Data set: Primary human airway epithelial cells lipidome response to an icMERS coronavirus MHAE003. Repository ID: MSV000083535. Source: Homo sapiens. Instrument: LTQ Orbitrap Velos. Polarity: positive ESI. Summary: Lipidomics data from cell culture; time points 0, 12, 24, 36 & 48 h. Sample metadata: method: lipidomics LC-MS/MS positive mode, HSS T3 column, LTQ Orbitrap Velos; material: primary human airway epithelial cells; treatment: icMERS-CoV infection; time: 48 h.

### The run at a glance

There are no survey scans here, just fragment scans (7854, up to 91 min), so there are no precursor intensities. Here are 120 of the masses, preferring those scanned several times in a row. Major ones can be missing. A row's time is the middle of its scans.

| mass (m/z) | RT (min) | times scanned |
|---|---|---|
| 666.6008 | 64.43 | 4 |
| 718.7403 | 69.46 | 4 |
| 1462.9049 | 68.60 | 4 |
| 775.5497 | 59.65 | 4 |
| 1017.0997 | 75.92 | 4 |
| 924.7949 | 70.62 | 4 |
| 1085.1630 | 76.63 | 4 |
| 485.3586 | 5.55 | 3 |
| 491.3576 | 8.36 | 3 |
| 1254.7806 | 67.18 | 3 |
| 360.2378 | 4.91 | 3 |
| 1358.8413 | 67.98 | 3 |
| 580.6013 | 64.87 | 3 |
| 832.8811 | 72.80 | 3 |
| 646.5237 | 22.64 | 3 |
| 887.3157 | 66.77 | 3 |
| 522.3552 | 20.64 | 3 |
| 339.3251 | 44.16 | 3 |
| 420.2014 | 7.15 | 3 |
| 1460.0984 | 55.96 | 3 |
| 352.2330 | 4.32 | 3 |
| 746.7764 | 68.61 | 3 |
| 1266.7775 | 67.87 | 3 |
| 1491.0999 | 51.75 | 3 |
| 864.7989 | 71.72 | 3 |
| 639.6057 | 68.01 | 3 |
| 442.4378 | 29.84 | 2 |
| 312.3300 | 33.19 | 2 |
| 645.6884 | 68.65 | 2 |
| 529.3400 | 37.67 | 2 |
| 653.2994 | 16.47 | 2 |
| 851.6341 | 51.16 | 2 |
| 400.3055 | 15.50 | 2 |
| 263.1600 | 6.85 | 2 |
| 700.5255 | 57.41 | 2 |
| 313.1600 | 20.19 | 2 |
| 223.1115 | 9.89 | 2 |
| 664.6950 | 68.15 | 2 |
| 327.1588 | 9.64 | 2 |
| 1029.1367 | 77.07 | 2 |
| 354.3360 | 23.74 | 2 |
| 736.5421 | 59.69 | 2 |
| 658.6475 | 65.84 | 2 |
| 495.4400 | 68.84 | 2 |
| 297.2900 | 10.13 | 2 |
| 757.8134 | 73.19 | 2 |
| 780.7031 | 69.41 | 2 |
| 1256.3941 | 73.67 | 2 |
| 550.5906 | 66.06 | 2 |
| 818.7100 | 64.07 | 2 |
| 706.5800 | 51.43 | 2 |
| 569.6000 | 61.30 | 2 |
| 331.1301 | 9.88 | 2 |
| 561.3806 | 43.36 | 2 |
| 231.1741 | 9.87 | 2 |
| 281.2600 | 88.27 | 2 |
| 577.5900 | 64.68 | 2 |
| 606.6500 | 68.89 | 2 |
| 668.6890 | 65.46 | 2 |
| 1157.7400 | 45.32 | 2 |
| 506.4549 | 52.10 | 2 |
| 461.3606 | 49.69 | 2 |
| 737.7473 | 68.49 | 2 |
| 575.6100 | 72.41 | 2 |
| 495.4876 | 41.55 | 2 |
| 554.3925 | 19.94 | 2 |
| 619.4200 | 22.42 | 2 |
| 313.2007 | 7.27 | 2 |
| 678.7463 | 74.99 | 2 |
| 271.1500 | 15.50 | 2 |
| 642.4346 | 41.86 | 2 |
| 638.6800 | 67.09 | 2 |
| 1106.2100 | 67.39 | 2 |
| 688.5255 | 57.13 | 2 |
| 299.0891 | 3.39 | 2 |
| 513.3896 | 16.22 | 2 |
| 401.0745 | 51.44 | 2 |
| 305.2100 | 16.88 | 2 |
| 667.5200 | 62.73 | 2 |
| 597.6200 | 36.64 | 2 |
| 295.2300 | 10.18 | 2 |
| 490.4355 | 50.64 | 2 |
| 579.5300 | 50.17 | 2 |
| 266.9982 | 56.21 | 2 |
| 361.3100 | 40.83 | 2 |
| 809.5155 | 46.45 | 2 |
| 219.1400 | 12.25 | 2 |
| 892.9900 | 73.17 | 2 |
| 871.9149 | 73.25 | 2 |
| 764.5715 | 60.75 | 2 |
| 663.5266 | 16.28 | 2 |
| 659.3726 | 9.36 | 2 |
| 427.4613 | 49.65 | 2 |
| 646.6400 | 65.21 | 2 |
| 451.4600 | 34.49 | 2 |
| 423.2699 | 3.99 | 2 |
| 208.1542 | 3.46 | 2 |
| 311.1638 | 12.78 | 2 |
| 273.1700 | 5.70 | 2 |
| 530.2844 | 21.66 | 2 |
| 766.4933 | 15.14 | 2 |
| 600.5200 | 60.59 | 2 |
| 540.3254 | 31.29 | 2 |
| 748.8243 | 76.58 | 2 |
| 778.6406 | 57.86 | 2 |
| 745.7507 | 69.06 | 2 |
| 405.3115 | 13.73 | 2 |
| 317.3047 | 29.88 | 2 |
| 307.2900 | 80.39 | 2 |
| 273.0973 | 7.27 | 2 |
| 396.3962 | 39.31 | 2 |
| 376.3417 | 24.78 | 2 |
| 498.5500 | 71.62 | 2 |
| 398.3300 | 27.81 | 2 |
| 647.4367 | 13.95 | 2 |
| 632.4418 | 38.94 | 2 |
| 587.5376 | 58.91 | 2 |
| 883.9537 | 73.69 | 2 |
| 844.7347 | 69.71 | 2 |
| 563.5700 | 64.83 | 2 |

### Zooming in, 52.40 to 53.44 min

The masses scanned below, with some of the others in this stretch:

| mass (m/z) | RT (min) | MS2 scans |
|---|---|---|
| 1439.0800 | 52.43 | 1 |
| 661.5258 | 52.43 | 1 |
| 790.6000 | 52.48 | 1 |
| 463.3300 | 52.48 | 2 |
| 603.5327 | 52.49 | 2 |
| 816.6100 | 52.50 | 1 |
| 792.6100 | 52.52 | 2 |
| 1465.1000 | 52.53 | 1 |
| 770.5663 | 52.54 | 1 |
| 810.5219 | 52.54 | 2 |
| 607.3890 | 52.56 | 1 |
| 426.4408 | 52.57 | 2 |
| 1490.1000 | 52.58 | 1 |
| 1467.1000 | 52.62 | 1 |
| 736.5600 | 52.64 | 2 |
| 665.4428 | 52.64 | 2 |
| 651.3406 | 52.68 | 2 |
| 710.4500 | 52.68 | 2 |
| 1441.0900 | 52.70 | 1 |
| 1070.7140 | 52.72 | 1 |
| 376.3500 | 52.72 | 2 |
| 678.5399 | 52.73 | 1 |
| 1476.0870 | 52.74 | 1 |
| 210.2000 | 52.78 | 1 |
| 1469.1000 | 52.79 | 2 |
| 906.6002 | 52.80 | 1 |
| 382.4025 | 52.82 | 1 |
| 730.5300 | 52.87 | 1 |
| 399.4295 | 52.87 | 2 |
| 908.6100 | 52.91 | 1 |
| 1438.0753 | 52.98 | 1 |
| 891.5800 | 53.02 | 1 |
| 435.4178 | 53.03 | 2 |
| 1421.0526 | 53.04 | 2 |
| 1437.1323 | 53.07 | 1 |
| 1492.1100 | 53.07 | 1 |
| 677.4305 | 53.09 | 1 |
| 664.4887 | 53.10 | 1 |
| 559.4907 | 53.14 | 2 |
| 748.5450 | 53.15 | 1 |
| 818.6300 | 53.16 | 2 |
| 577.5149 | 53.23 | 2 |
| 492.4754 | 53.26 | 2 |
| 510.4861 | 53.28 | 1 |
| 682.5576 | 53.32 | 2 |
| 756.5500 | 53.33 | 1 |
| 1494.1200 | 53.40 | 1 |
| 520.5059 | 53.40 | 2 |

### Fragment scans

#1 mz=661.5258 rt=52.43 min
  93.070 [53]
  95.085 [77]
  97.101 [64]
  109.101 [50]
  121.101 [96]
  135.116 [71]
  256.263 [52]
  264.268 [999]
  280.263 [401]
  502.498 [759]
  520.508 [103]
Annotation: Likely the lipid PE-Cer 34:1;O2 (C36H73N2O6P, [M+H]+).
Peak assignments:
520.508 C34H66NO2+ (C2H8NO4P lost)
502.498 C34H64NO+
280.263 C18H34NO+
264.268 C18H34N+
256.263 C16H34NO+
135.116 C10H15+
121.101 C9H13+
109.101 C8H13+
97.101 C7H13+
95.085 C7H11+
93.070 C7H9+

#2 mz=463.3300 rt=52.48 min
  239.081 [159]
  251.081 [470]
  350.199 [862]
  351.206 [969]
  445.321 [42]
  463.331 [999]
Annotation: Tentatively 1,4-bis(octylamino)anthracene-9,10-dione, CCCCCCCCNc1ccc(NCCCCCCCC)c2c1C(=O)c1ccccc1C2=O or a related isomer (C30H42N2O2, [M+H]+). Likely class: Anthracenes.
Peak assignments:
463.331 C30H43N2O2+ (precursor)
445.321 C30H41N2O+ (H2O lost)
351.206 C22H27N2O2+ (C8H16 lost)
350.199 C22H26N2O2+•
251.081 C15H11N2O2+
239.081 C14H11N2O2+
Candidates for C30H42N2O2 [M+H]+, with the chance of each:
1,4-bis(octylamino)anthracene-9,10-dione, CCCCCCCCNc1ccc(NCCCCCCCC)c2c1C(=O)c1ccccc1C2=O: 26%
1,4-bis(2-ethylhexylamino)anthracene-9,10-dione, CCCCC(CC)CNc1ccc(NCC(CC)CCCC)c2c1C(=O)c1ccccc1C2=O: 26%
none of these: 48%

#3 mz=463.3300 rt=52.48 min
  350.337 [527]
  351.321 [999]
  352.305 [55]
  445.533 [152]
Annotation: Ion formula C30H43N2O2+; adduct and structure open. This scan alone may not settle the call.

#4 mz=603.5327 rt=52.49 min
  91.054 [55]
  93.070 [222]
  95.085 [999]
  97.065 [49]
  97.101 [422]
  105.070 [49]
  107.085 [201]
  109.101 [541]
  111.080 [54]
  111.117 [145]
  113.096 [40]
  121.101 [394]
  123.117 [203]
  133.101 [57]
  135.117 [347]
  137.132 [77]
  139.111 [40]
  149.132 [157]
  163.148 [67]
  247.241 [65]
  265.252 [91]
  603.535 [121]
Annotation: Likely formula C39H72O5 ([M+H-H2O]+, ion C39H71O4+).
Peak assignments:
603.535 C39H71O4+ (precursor)
265.252 C18H33O+
247.241 C18H31+
163.148 C12H19+
149.132 C11H17+
139.111 C9H15O+
137.132 C10H17+
135.117 C10H15+
133.101 C10H13+
123.117 C9H15+
121.101 C9H13+
113.096 C7H13O+
111.117 C8H15+
111.080 C7H11O+
109.101 C8H13+
107.085 C8H11+
105.070 C8H9+
97.101 C7H13+
97.065 C6H9O+
95.085 C7H11+
93.070 C7H9+
91.054 C7H7+

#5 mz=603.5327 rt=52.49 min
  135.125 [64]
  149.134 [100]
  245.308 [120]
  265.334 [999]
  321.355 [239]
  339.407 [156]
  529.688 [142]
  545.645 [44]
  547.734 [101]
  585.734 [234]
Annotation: Best ion formula, uncertain: C39H71O4+.

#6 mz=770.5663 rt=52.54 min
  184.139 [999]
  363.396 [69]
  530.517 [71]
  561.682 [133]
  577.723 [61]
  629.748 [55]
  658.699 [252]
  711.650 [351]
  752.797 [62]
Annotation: Best ion formula, uncertain: C43H81NO8P+.

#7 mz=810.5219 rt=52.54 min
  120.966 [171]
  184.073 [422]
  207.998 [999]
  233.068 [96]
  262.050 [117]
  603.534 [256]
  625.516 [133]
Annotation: Tentatively the lipid PS 36:2 (C42H78NO10P, [M+Na]+).
Peak assignments:
207.998 C3H8NNaO6P+

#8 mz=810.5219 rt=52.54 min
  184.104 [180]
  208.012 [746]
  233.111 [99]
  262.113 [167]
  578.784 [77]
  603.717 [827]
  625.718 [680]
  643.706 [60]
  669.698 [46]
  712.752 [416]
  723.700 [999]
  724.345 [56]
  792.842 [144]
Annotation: Ion formula C42H78NNaO10P+; adduct and structure open. This scan alone may not settle the call. Much of the strong signal is not assigned to this ion.

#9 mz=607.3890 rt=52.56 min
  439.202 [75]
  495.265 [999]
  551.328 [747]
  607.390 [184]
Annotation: Best ion formula, uncertain: C38H56O4P+.
Peak assignments:
607.390 C38H56O4P+ (precursor)
551.328 C34H48O4P+ (C4H8 lost)
495.265 C30H40O4P+ (C8H16 lost)
439.202 C26H32O4P+ (C12H24 lost)
Candidates for C38H55O4P [M+H]+, with the chance of each:
CC(C)(C)c1ccc(OP(=O)(Oc2ccc(C(C)(C)C)cc2C(C)(C)C)Oc2ccc(C(C)(C)C)cc2C(C)(C)C)cc1 (in silico): 14%
none of these: 86%

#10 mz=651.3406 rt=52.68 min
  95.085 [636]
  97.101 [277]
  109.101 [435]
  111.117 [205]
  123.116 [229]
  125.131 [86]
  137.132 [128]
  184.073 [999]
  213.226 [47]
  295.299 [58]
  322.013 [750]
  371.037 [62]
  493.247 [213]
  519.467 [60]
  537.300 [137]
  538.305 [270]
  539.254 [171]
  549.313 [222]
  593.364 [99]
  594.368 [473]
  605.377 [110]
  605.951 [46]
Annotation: By mass alone: 137.132 C10H17+, 125.131 C9H17+, 123.116 C9H15+, 111.117 C8H15+, 109.101 C8H13+, 97.101 C7H13+, 95.085 C7H11+.

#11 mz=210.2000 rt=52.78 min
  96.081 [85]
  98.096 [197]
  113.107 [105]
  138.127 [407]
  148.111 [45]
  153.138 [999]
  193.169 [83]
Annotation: No annotation.

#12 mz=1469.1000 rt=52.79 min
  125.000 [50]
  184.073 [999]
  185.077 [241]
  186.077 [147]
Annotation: Best ion formula, uncertain: C80H160NO17P2+.
Peak assignments:
184.073 C5H15NO4P+
125.000 C2H6O4P+

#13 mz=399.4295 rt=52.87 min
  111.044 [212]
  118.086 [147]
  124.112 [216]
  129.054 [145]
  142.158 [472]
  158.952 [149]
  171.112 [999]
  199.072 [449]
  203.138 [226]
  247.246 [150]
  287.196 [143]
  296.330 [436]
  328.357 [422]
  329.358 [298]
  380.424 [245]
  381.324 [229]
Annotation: By mass alone: 142.158 C9H20N+, 124.112 C8H14N+, 118.086 C5H12NO2+.

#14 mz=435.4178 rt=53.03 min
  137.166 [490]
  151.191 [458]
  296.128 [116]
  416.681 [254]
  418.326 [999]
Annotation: Ion formula C29H55O2+; adduct and structure open. This scan alone may not settle the call. Much of the strong signal is not assigned to this ion.

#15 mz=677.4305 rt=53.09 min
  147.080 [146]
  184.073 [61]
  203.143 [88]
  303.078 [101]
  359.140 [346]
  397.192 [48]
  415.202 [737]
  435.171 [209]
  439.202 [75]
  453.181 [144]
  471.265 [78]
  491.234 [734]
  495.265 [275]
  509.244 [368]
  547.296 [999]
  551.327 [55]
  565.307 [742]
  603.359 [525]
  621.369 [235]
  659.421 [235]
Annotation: Best ion formula, uncertain: C42H62O5P+.
Peak assignments:
659.421 C42H60O4P+ (H2O lost)
621.369 C38H54O5P+ (C4H8 lost)
603.359 C38H52O4P+ (C4H10O lost)
565.307 C34H46O5P+ (C8H16 lost)
551.327 C34H48O4P+ (C8H14O lost)
547.296 C34H44O4P+ (C8H18O lost)
509.244 C30H38O5P+ (C12H24 lost)
495.265 C30H40O4P+ (C12H22O lost)
491.234 C30H36O4P+ (C12H26O lost)
471.265 C28H40O4P+
453.181 C26H30O5P+
439.202 C26H32O4P+
435.171 C26H28O4P+
415.202 C24H32O4P+
397.192 C24H30O3P+
359.140 C20H24O4P+
303.078 C16H16O4P+
203.143 C14H19O+
147.080 C10H11O+

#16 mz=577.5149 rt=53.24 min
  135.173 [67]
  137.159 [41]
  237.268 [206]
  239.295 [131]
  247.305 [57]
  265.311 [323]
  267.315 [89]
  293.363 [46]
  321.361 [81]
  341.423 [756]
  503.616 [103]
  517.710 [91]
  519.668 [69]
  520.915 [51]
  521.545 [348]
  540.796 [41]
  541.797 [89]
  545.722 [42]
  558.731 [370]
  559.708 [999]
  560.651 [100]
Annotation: Ion formula C37H69O4+; adduct and structure open. This scan alone may not settle the call. Much of the strong signal is not assigned to this ion.

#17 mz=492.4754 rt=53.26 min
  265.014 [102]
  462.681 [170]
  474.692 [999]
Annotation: Ion formula C32H62NO2+; adduct and structure open. This scan alone may not settle the call. Much of the strong signal is not assigned to this ion.

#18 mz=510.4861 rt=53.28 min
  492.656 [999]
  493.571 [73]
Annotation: Best ion formula, uncertain: C32H64NO3+.

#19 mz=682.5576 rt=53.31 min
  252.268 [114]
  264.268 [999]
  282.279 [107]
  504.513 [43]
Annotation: Tentatively the lipid HexCer 34:1;O2 (C40H77NO8, [M+H-H2O]+).
Peak assignments:
504.513 C34H66NO+ (C6H10O6 lost)
282.279 C18H36NO+
264.268 C18H34N+
252.268 C17H34N+

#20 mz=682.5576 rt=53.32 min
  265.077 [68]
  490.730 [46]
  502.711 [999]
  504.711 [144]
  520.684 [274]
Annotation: Reads as inorganic or metal-containing ion. This scan alone may not settle the call.

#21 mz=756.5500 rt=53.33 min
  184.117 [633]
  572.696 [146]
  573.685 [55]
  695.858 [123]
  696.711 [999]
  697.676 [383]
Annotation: Best ion formula, uncertain: C42H79NO8P+. Much of the strong signal is not assigned to this ion.

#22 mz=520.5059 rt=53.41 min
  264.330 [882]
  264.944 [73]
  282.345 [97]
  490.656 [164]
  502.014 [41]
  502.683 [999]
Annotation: Ion formula C34H66NO2+; adduct and structure open. This scan alone may not settle the call. Much of the strong signal is not assigned to this ion.

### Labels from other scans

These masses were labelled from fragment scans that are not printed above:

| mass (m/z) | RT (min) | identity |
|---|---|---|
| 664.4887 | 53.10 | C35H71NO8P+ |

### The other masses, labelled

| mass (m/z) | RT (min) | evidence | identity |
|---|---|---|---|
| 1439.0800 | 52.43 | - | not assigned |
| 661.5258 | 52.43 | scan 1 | likely PE-Cer 34:1;O2, C36H73N2O6P [M+H]+ |
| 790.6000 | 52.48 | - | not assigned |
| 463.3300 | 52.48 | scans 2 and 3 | tentatively 1,4-bis(octylamino)anthracene-9,10-dione or an isomer, C30H42N2O2 [M+H]+, usually a lab contaminant |
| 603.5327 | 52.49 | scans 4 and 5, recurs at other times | probably C39H72O5 [M+H-H2O]+ (perhaps background, or a peak's tail) |
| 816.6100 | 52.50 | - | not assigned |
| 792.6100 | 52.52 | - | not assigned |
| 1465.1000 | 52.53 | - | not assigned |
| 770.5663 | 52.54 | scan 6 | tentatively C43H81NO8P+ |
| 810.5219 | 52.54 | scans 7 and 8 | tentatively PS 36:2, C42H78NO10P [M+Na]+ |
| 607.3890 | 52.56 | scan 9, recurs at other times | tentatively C38H56O4P+ (perhaps background, or a peak's tail) |
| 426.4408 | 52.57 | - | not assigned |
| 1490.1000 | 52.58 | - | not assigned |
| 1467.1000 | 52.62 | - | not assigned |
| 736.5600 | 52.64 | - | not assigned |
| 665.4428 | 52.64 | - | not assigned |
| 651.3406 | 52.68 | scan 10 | not assigned |
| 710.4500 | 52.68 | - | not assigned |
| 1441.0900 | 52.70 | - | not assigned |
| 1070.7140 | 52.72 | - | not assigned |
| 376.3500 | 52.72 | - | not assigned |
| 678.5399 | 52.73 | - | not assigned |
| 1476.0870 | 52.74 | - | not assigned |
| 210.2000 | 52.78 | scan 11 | not assigned |
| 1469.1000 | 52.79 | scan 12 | tentatively C80H160NO17P2+ |
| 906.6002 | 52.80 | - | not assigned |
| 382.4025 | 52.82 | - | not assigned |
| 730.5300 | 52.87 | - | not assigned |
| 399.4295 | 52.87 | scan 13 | not assigned |
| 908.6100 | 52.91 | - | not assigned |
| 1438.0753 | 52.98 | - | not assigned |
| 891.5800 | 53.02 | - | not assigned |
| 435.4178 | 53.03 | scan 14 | probably C29H55O2+ (the spectrum may be mixed) |
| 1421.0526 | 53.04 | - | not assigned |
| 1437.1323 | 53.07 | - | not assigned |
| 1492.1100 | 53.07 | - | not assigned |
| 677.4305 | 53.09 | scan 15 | tentatively C42H62O5P+ |
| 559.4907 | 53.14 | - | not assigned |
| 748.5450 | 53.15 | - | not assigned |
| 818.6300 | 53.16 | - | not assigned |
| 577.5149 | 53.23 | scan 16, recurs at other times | probably C37H69O4+ (the spectrum may be mixed) (perhaps background, or a peak's tail) |
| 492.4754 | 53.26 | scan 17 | probably C32H62NO2+ (the spectrum may be mixed) |
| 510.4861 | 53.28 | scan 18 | tentatively C32H64NO3+ |
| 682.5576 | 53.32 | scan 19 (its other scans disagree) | tentatively HexCer 34:1;O2, C40H77NO8 [M+H-H2O]+ |
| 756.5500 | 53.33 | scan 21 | tentatively C42H79NO8P+ (the spectrum may be mixed) |
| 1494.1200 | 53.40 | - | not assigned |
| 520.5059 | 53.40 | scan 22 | probably C34H66NO2+ (the spectrum may be mixed) |